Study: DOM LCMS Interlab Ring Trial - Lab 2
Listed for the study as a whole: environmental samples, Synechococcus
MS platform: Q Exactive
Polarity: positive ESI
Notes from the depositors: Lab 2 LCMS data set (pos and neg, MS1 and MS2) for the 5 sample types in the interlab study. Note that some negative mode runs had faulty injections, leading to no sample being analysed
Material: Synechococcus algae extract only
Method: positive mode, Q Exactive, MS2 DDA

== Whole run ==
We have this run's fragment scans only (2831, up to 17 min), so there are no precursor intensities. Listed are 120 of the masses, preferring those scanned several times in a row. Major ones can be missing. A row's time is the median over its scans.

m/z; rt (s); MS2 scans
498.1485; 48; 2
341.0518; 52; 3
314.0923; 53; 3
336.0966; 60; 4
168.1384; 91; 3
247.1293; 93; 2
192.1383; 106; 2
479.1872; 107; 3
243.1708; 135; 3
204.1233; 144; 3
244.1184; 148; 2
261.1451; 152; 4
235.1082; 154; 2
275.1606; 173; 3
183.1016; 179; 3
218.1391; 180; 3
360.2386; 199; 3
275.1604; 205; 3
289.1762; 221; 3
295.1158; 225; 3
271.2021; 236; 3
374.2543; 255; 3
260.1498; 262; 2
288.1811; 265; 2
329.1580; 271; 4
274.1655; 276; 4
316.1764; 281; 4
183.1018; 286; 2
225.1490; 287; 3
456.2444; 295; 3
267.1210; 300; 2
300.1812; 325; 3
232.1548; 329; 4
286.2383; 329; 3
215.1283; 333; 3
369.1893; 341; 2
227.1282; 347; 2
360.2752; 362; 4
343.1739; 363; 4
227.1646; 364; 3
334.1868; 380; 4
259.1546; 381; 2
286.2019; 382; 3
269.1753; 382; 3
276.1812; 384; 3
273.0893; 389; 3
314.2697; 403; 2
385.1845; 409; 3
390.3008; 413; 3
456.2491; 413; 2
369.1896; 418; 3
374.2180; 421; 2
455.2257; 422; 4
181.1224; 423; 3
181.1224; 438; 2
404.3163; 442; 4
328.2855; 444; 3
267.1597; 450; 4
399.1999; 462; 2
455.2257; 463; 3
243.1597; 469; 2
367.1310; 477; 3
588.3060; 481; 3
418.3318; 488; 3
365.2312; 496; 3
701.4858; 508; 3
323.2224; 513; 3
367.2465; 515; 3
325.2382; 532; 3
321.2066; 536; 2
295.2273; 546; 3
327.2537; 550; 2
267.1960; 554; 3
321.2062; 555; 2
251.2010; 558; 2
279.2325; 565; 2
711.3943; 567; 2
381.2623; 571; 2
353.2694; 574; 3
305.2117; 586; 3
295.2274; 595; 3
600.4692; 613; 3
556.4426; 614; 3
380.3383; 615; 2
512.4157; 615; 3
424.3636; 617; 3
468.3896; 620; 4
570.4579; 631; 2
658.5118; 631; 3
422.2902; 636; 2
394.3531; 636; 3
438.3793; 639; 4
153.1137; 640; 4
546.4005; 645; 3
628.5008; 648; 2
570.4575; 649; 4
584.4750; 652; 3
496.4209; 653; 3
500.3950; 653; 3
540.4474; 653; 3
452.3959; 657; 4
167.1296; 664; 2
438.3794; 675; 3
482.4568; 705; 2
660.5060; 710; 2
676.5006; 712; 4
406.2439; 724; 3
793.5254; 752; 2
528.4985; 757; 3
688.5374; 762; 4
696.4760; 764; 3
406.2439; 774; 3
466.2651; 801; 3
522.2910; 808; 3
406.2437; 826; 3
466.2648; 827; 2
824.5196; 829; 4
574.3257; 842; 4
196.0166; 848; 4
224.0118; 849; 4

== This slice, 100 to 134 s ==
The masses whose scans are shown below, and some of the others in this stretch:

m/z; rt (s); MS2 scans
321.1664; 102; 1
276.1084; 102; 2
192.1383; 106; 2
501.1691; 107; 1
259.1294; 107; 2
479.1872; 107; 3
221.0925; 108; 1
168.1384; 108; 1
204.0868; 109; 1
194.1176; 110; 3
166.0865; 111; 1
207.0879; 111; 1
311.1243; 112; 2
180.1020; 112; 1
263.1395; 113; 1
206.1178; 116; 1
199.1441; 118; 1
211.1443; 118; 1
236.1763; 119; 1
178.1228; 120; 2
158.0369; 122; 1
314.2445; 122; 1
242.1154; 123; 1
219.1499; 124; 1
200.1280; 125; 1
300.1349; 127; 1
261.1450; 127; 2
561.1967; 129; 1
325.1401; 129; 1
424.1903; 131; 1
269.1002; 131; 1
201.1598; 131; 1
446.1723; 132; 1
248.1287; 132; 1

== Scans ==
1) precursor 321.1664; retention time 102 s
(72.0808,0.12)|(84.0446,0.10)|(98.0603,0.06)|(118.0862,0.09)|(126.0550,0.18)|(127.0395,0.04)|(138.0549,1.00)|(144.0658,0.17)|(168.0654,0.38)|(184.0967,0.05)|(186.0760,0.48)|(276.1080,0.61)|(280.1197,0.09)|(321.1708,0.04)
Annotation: Composition C13H25N2O7+; not identified further. Likely class: Organooxygen compounds.

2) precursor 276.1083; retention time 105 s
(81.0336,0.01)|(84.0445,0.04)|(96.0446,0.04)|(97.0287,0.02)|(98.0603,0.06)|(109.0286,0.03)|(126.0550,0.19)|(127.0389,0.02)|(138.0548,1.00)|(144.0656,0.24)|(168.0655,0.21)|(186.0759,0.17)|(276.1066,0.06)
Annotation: Peaks explained: 168.0655 C8H10NO3+, 144.0656 C6H10NO3+, 138.0548 C7H8NO2+. Composition C11H18NO7+; not identified further. Likely class: Organooxygen compounds.

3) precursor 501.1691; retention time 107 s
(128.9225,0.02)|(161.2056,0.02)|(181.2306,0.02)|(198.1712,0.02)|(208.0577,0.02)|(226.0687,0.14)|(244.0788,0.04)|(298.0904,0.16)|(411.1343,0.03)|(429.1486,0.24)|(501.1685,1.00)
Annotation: Fragment formulas: 429.1486 C16H26N2NaO10+, 298.0904 C11H17NNaO7+. [M+Na]+ of C19H30N2O12, probably (NAG)(anNAM)-None, CC(=O)NC1C(OC2C3COC(O3)C(NC(C)=O)C2OC(C)C(=O)O)OC(CO)C(O)C1O.
Structure candidates for C19H30N2O12 [M+Na]+, most likely first: 0.76 (NAG)(anNAM)-None, CC(=O)NC1C(OC2C3COC(O3)C(NC(C)=O)C2OC(C)C(=O)O)OC(CO)C(O)C1O; 0.24 something else

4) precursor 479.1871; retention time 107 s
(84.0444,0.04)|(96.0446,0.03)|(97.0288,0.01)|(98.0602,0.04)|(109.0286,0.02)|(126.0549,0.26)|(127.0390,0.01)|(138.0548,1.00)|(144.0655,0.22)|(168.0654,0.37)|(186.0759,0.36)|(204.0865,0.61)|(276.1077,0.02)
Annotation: Appears at about the same time as scan 3, and the two masses fit one molecule, C19H30N2O12, as [M+Na]+ there and [M+H]+ here. Going by this scan only: Fragment formulas: 204.0865 C8H14NO5+, 138.0548 C7H8NO2+. [M+H-H2O]+ of C19H32N2O13; probably (NAG)(NAM)-None, CC(=O)NC1C(OC2C(CO)OC(O)C(NC(C)=O)C2OC(C)C(=O)O)OC(CO)C(O)C1O or a near isomer. Likely class: Organooxygen compounds.
Structure candidates, most likely first: 0.48 (NAG)(NAM)-None, CC(=O)NC1C(OC2C(CO)OC(O)C(NC(C)=O)C2OC(C)C(=O)O)OC(CO)C(O)C1O as [M+H-H2O]+; 0.07 (NAG)(anNAM)-None, CC(=O)NC1C(OC2C3COC(O3)C(NC(C)=O)C2OC(C)C(=O)O)OC(CO)C(O)C1O as [M+H]+; 0.07 beta-MurNAc-(1->4)-GlcpNAc, CC(=O)NC1C(O)OC(CO)C(OC2OC(CO)C(O)C(OC(C)C(=O)O)C2NC(C)=O)C1O as [M+H-H2O]+; 0.03 CC(=O)NC1C(OC(=O)C(C)OC2C(O)C(CO)OC(O)C2NC(C)=O)OC(CO)C(O)C1O as [M+H-H2O]+; 0.35 something else

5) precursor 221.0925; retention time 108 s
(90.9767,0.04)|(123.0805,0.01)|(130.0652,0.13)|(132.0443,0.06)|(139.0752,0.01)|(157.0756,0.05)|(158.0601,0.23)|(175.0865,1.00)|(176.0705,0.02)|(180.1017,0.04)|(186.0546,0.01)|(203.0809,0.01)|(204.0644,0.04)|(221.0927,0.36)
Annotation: Peaks explained: 175.0865 C10H11N2O+, 158.0601 C10H8NO+, 132.0443 C8H6NO+, 130.0652 C9H8N+. [M+H]+ of C11H12N2O3; best candidate, uncertain: Oxindolylalanine, NC(CC1C(=O)Nc2ccccc21)C(=O)O. Likely class: Indoles and derivatives.
Structure candidates for C11H12N2O3 [M+H]+, most likely first: 0.64 Oxindolylalanine, NC(CC1C(=O)Nc2ccccc21)C(=O)O; 0.04 O=C(O)C1CC2c3ccccc3NOC2N1; 0.04 2-(3-amino-2-oxo-3,4-dihydro-1H-quinolin-4-yl)acetic acid, NC1C(=O)Nc2ccccc2C1CC(=O)O; 0.03 O=C(O)C1CC2(O)c3ccccc3NC2N1; 0.25 something else

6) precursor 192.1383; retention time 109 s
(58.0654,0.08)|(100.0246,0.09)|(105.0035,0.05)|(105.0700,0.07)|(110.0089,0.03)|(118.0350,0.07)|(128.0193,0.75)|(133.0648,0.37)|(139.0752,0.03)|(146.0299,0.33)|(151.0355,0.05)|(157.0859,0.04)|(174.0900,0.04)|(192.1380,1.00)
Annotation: Peaks explained: 133.0648 C9H9O+, 105.0700 C8H9+, 58.0654 C3H8N+. Composition C12H18NO+; not identified further.

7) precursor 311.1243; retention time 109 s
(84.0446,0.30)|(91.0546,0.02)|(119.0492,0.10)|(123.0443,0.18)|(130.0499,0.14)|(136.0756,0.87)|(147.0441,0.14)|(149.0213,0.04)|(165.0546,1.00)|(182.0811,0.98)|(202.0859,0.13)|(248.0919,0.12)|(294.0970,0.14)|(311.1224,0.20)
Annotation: Characteristic ions: 136.0756 tyrosine immonium. Putatively Glutamyltyrosine (C14H18N2O6, [M+H]+): C(=O)(O)C(Cc1ccc(O)cc1)N=C(O)CCC(N)C(=O)O. Compound class: Organic acids and derivatives / Carboxylic acids and derivatives.

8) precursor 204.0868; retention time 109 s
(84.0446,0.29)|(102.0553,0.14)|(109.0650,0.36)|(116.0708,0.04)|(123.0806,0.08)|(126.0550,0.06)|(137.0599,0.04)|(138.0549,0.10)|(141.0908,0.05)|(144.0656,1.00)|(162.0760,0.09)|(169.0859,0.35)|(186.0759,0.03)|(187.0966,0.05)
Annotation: Assigned product ions: 144.0656 C6H10NO3+, 109.0650 C7H9O+. Composition C8H14NO5+; not identified further.

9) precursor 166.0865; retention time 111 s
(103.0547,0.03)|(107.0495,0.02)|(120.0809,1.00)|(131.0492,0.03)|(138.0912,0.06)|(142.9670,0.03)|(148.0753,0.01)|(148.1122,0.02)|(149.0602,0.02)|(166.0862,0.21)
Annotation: Assigned product ions: 138.0912 C8H12NO+, 120.0809 C8H10N+. Composition C9H12NO2+; not identified further. Likely class: Carboxylic acids and derivatives.

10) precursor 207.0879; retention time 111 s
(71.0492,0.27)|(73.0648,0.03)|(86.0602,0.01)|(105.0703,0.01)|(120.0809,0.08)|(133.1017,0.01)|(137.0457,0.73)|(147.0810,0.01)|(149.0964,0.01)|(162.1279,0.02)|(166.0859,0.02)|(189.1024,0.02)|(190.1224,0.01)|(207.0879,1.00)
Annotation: Peaks explained: 137.0457 C5H5N4O+, 71.0492 C4H7O+. Composition C9H11N4O2+; not identified further. Likely class: Imidazopyrimidines.

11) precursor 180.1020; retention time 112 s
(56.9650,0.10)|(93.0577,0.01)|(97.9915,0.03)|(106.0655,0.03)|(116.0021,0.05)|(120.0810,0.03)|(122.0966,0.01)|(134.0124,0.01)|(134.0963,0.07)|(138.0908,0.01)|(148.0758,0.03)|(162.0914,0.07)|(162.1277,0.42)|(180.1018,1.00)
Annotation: Fragment formulas: 162.0914 C10H12NO+, 134.0963 C9H12N+, 120.0810 C8H10N+. Ion C10H14NO2+, likely [M+H]+ of C10H13NO2; structure open.

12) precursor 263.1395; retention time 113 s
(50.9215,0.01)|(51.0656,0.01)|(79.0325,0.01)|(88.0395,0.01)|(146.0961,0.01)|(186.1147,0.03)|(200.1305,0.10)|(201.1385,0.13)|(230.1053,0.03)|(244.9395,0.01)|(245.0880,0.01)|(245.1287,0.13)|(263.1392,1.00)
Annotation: Assigned product ions: 245.1287 C14H17N2O2+, 201.1385 C13H17N2+, 88.0395 C3H6NO2+. Composition C14H19N2O3+; not identified further.

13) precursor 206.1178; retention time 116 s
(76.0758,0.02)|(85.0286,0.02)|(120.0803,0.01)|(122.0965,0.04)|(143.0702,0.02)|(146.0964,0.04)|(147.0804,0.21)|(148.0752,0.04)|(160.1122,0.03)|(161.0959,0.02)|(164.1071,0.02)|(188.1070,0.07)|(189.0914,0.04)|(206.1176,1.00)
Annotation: Assigned product ions: 188.1070 C12H14NO+, 147.0804 C10H11O+. Composition C12H16NO2+; not identified further.

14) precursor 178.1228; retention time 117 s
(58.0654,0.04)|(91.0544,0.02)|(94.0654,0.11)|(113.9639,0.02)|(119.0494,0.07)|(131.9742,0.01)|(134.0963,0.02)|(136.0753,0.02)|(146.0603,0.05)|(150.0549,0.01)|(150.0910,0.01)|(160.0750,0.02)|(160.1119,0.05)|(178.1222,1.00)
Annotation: Assigned ions: 160.1119 C11H14N+, 119.0494 C8H7O+, 94.0654 C6H8N+. Ion C11H16NO+, likely [M+H]+ of C11H15NO; structure open.

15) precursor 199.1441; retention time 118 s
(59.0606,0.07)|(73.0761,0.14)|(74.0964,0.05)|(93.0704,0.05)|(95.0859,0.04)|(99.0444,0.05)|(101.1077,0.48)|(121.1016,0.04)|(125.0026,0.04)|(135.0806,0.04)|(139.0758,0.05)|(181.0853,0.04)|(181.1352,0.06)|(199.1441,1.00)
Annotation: Assigned product ions: 101.1077 C5H13N2+, 73.0761 C3H9N2+, 59.0606 C2H7N2+. Composition C10H19N2O2+; not identified further.

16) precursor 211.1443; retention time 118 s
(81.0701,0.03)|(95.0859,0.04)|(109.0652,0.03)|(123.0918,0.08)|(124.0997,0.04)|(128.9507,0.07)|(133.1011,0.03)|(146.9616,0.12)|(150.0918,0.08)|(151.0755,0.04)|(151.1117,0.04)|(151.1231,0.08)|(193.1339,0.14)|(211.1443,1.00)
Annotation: Composition C11H19N2O2+; not identified further. This ion alone may not settle the call.

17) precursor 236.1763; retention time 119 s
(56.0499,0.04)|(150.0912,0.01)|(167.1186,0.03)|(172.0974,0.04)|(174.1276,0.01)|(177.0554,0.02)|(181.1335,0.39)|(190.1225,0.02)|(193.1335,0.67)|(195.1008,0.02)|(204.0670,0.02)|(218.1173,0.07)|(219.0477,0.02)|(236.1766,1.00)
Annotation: Assigned ions: 193.1335 C11H17N2O+, 181.1335 C10H17N2O+, 56.0499 C3H6N+. Ion C13H22N3O+, likely [M+H]+ of C13H21N3O; structure open.

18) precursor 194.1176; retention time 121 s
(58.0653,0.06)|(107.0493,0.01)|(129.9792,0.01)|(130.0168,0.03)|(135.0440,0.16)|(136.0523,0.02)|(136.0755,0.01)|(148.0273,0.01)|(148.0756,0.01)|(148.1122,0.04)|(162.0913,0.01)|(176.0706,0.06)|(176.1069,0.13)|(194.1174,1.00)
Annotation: Assigned ions: 176.1069 C11H14NO+, 148.1122 C10H14N+, 135.0440 C8H7O2+, 58.0653 C3H8N+. Ion C11H16NO2+, likely [M+H]+ of C11H15NO2; structure open.
Structure candidates for C11H15NO2 [M+H]+, most likely first: 0.13 2-phenyl-2-(propylamino)acetic acid, CCCNC(C(=O)O)c1ccccc1; 0.07 2-phenyl-2-(trimethylazaniumyl)acetate, C[N+](C)(C)C(C(=O)[O-])c1ccccc1; 0.80 something else

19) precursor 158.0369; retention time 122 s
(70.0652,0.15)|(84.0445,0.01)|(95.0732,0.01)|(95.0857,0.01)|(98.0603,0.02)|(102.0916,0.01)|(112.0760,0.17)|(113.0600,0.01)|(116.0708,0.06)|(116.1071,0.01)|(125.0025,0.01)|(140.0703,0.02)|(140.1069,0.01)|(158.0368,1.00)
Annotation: Peaks explained: 98.0603 C5H8NO+, 84.0445 C4H6NO+, 70.0652 C4H8N+. Tentative composition C7H9ClNO+.

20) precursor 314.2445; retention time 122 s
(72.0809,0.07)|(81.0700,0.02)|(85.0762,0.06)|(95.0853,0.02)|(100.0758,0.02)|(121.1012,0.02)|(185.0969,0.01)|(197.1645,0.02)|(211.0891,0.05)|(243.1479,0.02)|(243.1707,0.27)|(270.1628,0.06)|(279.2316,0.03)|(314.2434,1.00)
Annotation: Candidate ion formulas, none certain: C16H32N3O3+ 0.73. If right, neutral C16H31N3O3, [M+H]+. If C16H32N3O3+: fragments: 243.1707 C12H23N2O3+, 72.0809 C4H10N+.

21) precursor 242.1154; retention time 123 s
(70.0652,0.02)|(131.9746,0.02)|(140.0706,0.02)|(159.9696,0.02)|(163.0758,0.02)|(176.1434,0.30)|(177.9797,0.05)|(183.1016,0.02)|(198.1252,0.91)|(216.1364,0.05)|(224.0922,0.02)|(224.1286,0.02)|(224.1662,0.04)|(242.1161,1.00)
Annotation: Tentative composition C13H17NNaO2+.

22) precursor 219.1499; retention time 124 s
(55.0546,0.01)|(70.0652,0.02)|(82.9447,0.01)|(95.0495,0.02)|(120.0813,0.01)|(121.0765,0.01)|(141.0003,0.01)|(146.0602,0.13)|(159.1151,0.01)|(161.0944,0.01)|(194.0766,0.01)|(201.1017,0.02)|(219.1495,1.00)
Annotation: Ion C13H19N2O+, likely [M+H]+ of C13H18N2O; structure open.
Structure candidates for C13H18N2O [M+H]+, most likely first: 0.30 Eseroline, CN1CCC2(C)c3cc(O)ccc3N(C)C12; 0.70 something else

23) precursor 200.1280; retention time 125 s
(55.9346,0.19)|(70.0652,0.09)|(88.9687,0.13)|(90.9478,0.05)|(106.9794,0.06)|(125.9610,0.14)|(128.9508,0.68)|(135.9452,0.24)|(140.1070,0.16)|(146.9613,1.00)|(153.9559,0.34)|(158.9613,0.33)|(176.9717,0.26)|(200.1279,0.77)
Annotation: Tentative composition C10H18NO3+. The call may need more than this one scan. Much of the strong signal is not assigned to this ion.

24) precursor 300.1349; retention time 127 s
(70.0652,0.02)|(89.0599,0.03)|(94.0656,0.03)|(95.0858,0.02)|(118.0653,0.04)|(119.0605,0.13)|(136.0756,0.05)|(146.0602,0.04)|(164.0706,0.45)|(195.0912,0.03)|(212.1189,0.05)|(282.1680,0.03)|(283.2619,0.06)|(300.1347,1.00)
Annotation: Assigned ions: 164.0706 C9H10NO2+, 136.0756 C8H10NO+, 119.0605 C7H7N2+. Composition C16H18N3O3+; not identified further.

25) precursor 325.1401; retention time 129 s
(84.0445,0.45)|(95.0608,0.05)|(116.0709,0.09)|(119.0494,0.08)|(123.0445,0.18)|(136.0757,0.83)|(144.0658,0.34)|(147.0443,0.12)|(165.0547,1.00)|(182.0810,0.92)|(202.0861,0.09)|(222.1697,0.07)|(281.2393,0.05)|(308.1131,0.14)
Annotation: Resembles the [M+H]+ spectrum of Glutamyltyrosine (NC(CCC(O)=NC(Cc1ccc(O)cc1)C(=O)O)C(=O)O, m/z 311.1238); the precursor differs by +CH2. Formula C15H20N2O6, [M+H]+. Suggests one more CH2 (methylated form or homolog). The formula is firmer than the structure.

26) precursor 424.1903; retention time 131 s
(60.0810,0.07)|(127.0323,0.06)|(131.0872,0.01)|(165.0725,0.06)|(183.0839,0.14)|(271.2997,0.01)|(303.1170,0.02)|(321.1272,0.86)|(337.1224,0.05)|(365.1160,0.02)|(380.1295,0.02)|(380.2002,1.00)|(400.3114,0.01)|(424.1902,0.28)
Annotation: Fragments: 380.2002 C19H30N3O3S+, 321.1272 C16H21N2O3S+, 183.0839 C10H15OS+, 165.0725 C10H13S+, 127.0323 C5H7N2S+, 60.0810 C3H10N+. Composition C20H30N3O5S+; not identified further. Likely class: Lactams.

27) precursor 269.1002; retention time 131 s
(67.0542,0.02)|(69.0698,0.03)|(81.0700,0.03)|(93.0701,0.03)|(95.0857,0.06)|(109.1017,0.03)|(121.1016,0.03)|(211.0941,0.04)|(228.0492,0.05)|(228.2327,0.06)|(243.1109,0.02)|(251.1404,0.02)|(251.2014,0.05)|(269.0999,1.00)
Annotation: Tentative composition C17H17OS+. The call may need more than this one scan.

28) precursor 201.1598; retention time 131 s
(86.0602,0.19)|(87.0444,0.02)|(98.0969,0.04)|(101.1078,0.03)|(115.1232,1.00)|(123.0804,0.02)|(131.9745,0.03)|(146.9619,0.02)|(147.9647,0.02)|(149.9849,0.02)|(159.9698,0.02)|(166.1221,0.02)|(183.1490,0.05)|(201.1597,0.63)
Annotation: Fragment formulas: 115.1232 C6H15N2+, 86.0602 C4H8NO+. Composition C10H21N2O2+; not identified further.

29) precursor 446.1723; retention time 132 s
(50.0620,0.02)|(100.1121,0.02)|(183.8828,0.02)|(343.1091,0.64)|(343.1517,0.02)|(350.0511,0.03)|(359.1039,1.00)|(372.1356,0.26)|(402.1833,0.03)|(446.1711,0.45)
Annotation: Composition C20H29N3NaO5S+; not identified further. Likely class: Lactams. This ion alone may not settle the call.

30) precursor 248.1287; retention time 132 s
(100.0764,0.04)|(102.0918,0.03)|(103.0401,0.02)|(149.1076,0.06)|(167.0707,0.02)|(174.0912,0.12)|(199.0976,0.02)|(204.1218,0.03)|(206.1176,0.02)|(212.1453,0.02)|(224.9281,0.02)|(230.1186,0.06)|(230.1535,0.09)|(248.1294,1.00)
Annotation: Peaks explained: 230.1186 C14H16NO2+, 206.1176 C12H16NO2+, 174.0912 C11H12NO+, 167.0707 C9H11O3+, 102.0918 C5H12NO+, 100.0764 C5H10NO+. Tentative composition C14H18NO3+.

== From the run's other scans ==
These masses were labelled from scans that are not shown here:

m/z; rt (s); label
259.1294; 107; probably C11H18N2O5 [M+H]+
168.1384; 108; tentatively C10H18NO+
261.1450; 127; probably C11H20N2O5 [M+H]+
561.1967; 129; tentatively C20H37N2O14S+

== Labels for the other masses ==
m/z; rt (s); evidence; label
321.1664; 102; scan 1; C13H25N2O7+
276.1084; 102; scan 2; C11H18NO7+
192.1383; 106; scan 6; probably C12H18NO+
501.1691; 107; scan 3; likely (NAG)(anNAM)-None, C19H30N2O12 [M+Na]+
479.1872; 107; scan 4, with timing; likely (NAG)(NAM)-None or an isomer, C19H32N2O13 [M+H-H2O]+, though it may just be [M+H]+ of the molecule that gives 501.1691 (likely (NAG)(anNAM)-None)
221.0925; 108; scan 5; tentatively Oxindolylalanine, C11H12N2O3 [M+H]+
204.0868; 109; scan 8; C8H14NO5+
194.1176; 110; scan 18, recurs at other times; probably C11H15NO2 [M+H]+ (perhaps background, or a peak's tail)
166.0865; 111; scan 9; C9H12NO2+
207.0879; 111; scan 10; C9H11N4O2+
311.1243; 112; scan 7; putatively Glutamyltyrosine, C14H18N2O6 [M+H]+
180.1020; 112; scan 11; probably C10H13NO2 [M+H]+
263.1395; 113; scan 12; C14H19N2O3+
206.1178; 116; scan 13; C12H16NO2+
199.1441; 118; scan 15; C10H19N2O2+
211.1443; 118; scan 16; probably C11H19N2O2+
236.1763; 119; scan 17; probably C13H21N3O [M+H]+
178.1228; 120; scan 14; probably C11H15NO [M+H]+
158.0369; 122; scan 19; tentatively C7H9ClNO+
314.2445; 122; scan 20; unknown
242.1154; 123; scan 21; tentatively C13H17NNaO2+
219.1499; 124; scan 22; probably C13H18N2O [M+H]+
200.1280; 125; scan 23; tentatively C10H18NO3+ (the spectrum may be mixed)
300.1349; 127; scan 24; C16H18N3O3+
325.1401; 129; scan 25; probably C15H20N2O6 [M+H]+
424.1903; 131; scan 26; C20H30N3O5S+
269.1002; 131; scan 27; tentatively C17H17OS+
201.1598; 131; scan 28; C10H21N2O2+
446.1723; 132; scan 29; probably C20H29N3NaO5S+
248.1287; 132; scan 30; tentatively C14H18NO3+